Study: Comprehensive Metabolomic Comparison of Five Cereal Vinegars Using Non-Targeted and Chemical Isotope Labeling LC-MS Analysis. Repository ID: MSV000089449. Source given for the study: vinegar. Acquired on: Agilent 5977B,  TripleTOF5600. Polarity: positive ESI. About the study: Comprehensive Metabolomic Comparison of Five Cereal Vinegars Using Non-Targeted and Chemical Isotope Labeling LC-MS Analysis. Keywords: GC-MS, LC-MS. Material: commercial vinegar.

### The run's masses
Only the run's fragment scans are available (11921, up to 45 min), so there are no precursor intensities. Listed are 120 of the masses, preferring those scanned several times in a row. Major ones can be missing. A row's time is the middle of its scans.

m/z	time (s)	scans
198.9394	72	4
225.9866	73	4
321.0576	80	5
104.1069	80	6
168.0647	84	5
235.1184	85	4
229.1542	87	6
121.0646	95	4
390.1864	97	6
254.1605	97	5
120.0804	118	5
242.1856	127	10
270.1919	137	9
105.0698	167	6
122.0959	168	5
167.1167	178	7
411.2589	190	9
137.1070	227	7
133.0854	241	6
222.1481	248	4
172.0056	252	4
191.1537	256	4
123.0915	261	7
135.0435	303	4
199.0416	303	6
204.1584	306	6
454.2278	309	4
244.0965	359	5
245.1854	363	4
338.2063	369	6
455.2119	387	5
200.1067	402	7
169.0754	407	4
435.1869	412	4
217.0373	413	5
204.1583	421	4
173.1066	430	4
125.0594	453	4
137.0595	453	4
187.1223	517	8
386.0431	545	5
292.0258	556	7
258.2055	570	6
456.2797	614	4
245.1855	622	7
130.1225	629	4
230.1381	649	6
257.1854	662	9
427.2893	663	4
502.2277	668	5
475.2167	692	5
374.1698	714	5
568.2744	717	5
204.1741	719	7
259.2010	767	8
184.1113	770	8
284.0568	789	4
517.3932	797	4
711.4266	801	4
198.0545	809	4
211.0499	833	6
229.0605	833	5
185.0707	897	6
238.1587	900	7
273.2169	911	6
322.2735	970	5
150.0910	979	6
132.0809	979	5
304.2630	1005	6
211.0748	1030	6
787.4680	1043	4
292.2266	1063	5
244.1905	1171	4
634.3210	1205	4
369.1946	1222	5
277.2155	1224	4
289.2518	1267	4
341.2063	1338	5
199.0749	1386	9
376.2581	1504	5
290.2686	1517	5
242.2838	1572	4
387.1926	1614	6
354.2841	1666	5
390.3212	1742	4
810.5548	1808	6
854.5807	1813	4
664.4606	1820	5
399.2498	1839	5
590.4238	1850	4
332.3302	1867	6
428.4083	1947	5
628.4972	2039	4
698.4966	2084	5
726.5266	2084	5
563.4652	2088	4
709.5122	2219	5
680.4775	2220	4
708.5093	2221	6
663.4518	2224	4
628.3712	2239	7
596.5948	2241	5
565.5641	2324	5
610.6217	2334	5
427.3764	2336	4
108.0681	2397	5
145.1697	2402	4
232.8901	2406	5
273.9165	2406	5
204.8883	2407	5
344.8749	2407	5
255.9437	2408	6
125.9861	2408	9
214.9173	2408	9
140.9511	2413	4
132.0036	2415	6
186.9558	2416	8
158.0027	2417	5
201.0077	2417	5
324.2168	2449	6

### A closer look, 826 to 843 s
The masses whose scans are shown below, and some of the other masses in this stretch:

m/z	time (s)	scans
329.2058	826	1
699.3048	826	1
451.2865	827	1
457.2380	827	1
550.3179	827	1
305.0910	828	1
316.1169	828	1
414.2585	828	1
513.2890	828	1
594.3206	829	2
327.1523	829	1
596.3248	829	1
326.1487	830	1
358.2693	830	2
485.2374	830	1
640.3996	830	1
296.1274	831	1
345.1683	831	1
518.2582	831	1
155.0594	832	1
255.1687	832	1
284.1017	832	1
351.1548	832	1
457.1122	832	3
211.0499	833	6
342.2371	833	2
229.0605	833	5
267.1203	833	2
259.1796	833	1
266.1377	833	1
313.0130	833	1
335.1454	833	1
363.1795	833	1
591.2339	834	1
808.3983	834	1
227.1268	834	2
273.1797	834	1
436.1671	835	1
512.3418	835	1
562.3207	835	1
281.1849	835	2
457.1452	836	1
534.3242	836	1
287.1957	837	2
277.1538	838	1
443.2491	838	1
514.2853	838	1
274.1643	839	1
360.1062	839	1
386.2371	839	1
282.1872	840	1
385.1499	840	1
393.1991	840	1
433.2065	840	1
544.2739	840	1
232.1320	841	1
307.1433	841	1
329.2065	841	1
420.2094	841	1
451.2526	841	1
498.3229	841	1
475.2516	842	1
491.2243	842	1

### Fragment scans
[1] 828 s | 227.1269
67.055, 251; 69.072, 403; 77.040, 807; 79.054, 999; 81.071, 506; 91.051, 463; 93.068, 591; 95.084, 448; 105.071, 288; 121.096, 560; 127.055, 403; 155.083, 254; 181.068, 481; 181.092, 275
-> Tentative composition C12H19O4+. Some main peaks are unassigned, so the spectrum may be mixed.

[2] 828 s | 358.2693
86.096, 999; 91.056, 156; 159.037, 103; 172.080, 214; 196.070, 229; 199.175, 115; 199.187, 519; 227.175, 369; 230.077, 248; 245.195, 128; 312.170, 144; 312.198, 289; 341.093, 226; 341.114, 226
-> Ion formula C18H36N3O4+; adduct and structure open. This scan alone may not settle the call.

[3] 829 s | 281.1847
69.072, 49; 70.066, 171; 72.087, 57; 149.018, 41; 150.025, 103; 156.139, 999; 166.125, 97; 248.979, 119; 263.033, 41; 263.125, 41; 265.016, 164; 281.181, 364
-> Tentative composition C15H25N2O3+. This spectrum alone may not be enough to confirm it.
Peaks: 156.139: C9H18NO+
Structure candidates for C15H24N2O3 [M+H]+, most likely first: 0.10 COc1cc(CCC(=O)NCCCCCN)ccc1O (in silico); 0.90 none of these

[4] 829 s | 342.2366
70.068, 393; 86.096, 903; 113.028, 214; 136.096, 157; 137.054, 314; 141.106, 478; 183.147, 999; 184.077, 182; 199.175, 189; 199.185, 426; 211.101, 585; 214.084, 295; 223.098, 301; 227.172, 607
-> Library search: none. Formula: undetermined. By mass alone: 136.096 C5H14NO3+, 86.096 C5H12N+. Possible markers: 86.096 (leucine or isoleucine immonium).

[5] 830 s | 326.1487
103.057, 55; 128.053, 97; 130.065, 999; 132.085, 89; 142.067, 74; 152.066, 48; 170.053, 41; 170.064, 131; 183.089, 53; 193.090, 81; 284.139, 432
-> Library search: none. Formula: undetermined. Precursor loses C2H2O to 284.139. By mass alone: 130.065 C9H8N+. Possible markers: 130.065 (indole methylene).

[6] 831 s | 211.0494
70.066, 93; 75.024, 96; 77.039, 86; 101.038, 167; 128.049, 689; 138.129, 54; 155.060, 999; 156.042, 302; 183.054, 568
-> Ion formula C12H7N2O2+; adduct and structure open.
Peaks: 101.038: C8H5+; 128.049: C9H6N+; 155.060: C10H7N2+; 183.054: C11H7N2O+

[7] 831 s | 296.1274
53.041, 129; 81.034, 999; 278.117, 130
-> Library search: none. Formula candidates: C10H22N3O5S+, score 0.26. Precursor loses H2O to 278.117. By mass alone: 81.034 C5H5O+.

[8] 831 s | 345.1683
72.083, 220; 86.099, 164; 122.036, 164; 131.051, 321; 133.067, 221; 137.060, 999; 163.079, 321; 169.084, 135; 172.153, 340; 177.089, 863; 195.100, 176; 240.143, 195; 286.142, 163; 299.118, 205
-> Ion formula C20H25O5+; adduct and structure open.

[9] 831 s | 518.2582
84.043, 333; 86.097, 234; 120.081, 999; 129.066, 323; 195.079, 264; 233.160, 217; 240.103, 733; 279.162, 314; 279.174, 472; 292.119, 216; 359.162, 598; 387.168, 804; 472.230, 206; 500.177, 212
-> Tentative composition C25H36N5O7+. Likely class: Polypeptides.
Peaks: 86.097: C5H12N+; 120.081: C8H10N+; 129.066: C5H9N2O2+; 233.160: C9H21N4O3+; 240.103: C15H14NO2+; 279.162: C17H19N4+; 279.174: C20H23O+; 292.119: C15H18NO5+; 472.230: C24H32N4O6+•

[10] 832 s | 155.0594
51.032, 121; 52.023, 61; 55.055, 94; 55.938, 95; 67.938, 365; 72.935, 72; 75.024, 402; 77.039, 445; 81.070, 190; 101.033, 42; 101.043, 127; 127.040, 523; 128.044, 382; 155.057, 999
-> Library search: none. Formula: undetermined. By mass alone: 127.040 C6H7O3+, 81.070 C6H9+, 77.039 C6H5+.

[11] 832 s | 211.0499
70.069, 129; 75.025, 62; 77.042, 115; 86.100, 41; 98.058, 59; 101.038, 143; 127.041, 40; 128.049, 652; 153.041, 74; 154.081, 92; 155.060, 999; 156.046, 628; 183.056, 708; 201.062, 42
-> Ion formula C12H7N2O2+; adduct and structure open.
Peaks: 101.038: C8H5+; 128.049: C9H6N+; 155.060: C10H7N2+; 156.046: C10H6NO+; 183.056: C11H7N2O+
Structure candidates for C12H6N2O2 [M+H]+, most likely first: 0.23 Phanquinone, O=C1C(=O)c2ncccc2-c2cccnc21; 0.17 1,10-Phenanthroline-5,6-dione, O=C1C(=O)c2cccnc2-c2ncccc21; 0.07 benzo[f]quinoxaline-5,6-dione, O=C1C(=O)c2nccnc2-c2ccccc21; 0.03 c1cnc2c(n1)c1ccoc1c1ccoc12; 0.50 none of these

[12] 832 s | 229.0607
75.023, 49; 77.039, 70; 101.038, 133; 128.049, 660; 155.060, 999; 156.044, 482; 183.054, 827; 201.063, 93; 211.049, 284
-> Likely formula C12H8N2O3 ([M+H]+, ion C12H9N2O3+).
Peaks: 77.039: C6H5+; 101.038: C8H5+; 128.049: C9H6N+; 155.060: C10H7N2+; 156.044: C10H6NO+

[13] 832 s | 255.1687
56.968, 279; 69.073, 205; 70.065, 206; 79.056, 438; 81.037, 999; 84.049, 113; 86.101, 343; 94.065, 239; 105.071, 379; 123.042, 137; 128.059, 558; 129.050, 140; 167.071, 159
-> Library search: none. Formula: undetermined. By mass alone: 94.065 C6H8N+, 70.065 C4H8N+. Possible markers: 70.065 (proline immonium).

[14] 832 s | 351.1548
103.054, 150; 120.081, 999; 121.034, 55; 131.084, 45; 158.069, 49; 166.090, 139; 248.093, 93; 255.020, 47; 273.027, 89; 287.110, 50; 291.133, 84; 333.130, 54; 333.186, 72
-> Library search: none. Formula: undetermined. By mass alone: 120.081 C8H10N+, 103.054 C8H7+. Possible markers: 120.081 (phenylalanine immonium).

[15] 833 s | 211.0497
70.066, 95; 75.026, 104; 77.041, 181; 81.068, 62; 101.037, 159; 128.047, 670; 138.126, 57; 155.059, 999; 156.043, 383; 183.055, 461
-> Appears at about the same time as scan 12, and together they fit one molecule, C12H8N2O3, as [M+H]+ there and [M+H-H2O]+ here. So this ion is probably C12H7N2O2+.

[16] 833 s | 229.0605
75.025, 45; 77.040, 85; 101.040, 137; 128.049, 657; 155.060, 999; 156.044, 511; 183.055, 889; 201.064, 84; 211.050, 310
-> Ion formula C12H9N2O3+; adduct and structure open.
Peaks: 128.049: C9H6N+; 155.060: C10H7N2+; 156.044: C10H6NO+; 183.055: C11H7N2O+; 211.050: C12H7N2O2+

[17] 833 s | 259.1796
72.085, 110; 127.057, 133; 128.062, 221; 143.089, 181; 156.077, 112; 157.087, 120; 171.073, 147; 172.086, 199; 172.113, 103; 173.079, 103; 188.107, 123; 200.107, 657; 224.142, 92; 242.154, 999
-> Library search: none. Formula candidates: C16H23N2O+, score 0.97. The first would be C16H22N2O as [M+H]+. Under C16H23N2O+: peaks explained: 242.154 C16H20NO+, 224.142 C16H18N+, 200.107 C13H14NO+, 188.107 C12H14NO+, 172.113 C12H14N+. Precursor loses NH3 to 242.154, C3H9N to 200.107.

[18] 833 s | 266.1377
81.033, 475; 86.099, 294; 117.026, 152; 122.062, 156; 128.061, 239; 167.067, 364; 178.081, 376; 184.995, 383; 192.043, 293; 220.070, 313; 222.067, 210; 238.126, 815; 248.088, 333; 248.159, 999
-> Tentative composition C14H20NO4+. This spectrum alone may not be enough to confirm it.

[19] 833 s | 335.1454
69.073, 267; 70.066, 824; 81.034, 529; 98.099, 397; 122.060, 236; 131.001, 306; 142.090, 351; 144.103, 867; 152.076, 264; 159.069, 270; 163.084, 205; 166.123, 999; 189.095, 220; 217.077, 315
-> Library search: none. Formula: undetermined. By mass alone: 144.103 C7H14NO2+, 81.034 C5H5O+, 70.066 C4H8N+. Possible markers: 70.066 (proline immonium).

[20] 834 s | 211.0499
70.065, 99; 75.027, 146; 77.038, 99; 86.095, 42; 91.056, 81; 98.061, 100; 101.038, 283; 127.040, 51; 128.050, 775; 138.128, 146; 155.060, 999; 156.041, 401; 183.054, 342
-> Elutes with scan 12, and the two masses fit one molecule, C12H8N2O3, as [M+H]+ there and [M+H-H2O]+ here. That would make the ion C12H7N2O2+.
Peaks: 101.038: C8H5+; 128.050: C9H6N+; 155.060: C10H7N2+

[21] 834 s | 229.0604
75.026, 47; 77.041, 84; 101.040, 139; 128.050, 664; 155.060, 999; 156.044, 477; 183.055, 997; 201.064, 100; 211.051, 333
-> Ion formula C12H9N2O3+; adduct and structure open.
Peaks: 128.050: C9H6N+; 155.060: C10H7N2+; 156.044: C10H6NO+; 183.055: C11H7N2O+; 211.051: C12H7N2O2+

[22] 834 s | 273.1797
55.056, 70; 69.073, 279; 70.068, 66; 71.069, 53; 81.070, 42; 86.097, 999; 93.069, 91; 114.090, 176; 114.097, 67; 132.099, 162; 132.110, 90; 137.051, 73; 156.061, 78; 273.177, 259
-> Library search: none. Formula candidates: C13H25N2O4+, score 0.22. By mass alone: 86.097 C5H12N+. Possible markers: 86.097 (leucine or isoleucine immonium).

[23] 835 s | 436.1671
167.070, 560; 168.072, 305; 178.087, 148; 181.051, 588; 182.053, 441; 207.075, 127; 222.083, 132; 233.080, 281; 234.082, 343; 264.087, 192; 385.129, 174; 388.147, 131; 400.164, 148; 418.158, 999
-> Ion formula C22H27O9+; adduct and structure open. The selected precursor is its M+1 isotope peak.

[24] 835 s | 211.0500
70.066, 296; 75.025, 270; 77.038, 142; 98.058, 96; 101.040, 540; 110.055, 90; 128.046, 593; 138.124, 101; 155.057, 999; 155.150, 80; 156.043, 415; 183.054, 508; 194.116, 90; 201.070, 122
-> Comes out with scan 12, and the two masses fit one molecule, C12H8N2O3, as [M+H]+ there and [M+H-H2O]+ here. The ion is then C12H7N2O2+.

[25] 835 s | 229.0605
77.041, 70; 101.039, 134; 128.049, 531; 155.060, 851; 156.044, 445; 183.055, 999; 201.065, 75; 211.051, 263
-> Ion formula C12H9N2O3+; adduct and structure open.
Peaks: 101.039: C8H5+; 128.049: C9H6N+; 155.060: C10H7N2+; 156.044: C10H6NO+; 183.055: C11H7N2O+; 201.065: C11H9N2O2+; 211.051: C12H7N2O2+

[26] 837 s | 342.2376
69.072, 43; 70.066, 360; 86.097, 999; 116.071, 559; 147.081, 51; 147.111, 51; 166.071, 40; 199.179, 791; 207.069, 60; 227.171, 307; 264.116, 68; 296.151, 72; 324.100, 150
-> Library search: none. Formula: undetermined. By mass alone: 116.071 C5H10NO2+, 86.097 C5H12N+. Possible markers: 86.097 (leucine or isoleucine immonium).

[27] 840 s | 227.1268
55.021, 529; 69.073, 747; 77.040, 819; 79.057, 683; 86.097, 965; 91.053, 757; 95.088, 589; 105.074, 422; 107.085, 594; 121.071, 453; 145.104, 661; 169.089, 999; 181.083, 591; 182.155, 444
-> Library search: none. Formula: undetermined. By mass alone: 86.097 C5H12N+. Possible markers: 86.097 (leucine or isoleucine immonium).

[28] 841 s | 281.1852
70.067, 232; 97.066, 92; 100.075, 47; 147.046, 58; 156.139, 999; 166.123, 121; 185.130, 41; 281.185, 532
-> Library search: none. Formula candidates: C15H25N2O3+, score 0.37. By mass alone: 156.139 C9H18NO+, 97.066 C6H9O+.

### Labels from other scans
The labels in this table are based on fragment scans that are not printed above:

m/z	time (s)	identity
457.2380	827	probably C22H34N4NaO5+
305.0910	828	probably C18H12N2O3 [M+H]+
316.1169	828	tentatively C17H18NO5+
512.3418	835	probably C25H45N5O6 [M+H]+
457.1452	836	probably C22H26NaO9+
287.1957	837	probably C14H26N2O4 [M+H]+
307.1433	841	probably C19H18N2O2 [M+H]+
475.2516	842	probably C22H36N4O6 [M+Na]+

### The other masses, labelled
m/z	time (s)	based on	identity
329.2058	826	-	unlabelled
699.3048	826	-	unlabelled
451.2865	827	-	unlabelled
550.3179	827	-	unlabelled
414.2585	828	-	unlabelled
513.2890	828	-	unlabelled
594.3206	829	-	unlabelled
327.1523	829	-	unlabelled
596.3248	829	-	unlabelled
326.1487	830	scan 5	unlabelled
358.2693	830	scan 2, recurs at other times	probably C18H36N3O4+ (perhaps background, or a peak's tail)
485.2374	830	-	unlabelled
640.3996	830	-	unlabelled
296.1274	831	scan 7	unlabelled
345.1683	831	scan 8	probably C20H25O5+
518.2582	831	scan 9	tentatively C25H36N5O7+
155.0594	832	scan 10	unlabelled
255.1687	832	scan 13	unlabelled
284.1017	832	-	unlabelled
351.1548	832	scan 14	unlabelled
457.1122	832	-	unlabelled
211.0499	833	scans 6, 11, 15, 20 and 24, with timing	probably [M+H-H2O]+ of the molecule that gives 229.0605 (C12H8N2O3)
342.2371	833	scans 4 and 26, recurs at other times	unlabelled (perhaps background, or a peak's tail)
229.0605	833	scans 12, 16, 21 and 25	probably C12H8N2O3 [M+H]+
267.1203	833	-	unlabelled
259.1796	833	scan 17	unlabelled
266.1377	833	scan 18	tentatively C14H20NO4+
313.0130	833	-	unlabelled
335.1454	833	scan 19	unlabelled
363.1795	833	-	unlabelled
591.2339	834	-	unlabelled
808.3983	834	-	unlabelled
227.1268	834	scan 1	tentatively C12H19O4+ (the spectrum may be mixed)
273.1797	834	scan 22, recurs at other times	unlabelled (perhaps background, or a peak's tail)
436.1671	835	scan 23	perhaps an isotope peak of C22H27O9+
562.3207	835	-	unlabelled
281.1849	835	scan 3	tentatively C15H25N2O3+
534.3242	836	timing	probably [M+Na]+ of the molecule that gives 512.3418 (C25H45N5O6)
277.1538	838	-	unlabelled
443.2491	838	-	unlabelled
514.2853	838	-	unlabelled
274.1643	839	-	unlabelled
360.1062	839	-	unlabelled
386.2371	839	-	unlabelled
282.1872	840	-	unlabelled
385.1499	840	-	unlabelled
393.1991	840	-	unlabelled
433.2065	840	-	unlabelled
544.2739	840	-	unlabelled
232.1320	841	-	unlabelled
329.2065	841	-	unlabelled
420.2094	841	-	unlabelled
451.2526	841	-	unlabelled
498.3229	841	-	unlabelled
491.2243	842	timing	probably [M+K]+ of the molecule that gives 475.2516 (C22H36N4O6)

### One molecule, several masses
- At 833 s, 2 masses probably come from one molecule, C12H8N2O3: 229.0605 [M+H]+ and 211.0499 [M+H-H2O]+.
- At 835 s, 2 masses probably come from one molecule, C25H45N5O6: 512.3418 [M+H]+ and 534.3242 [M+Na]+.
- At 842 s, 2 masses probably come from one molecule, C22H36N4O6: 475.2516 [M+Na]+ and 491.2243 [M+K]+.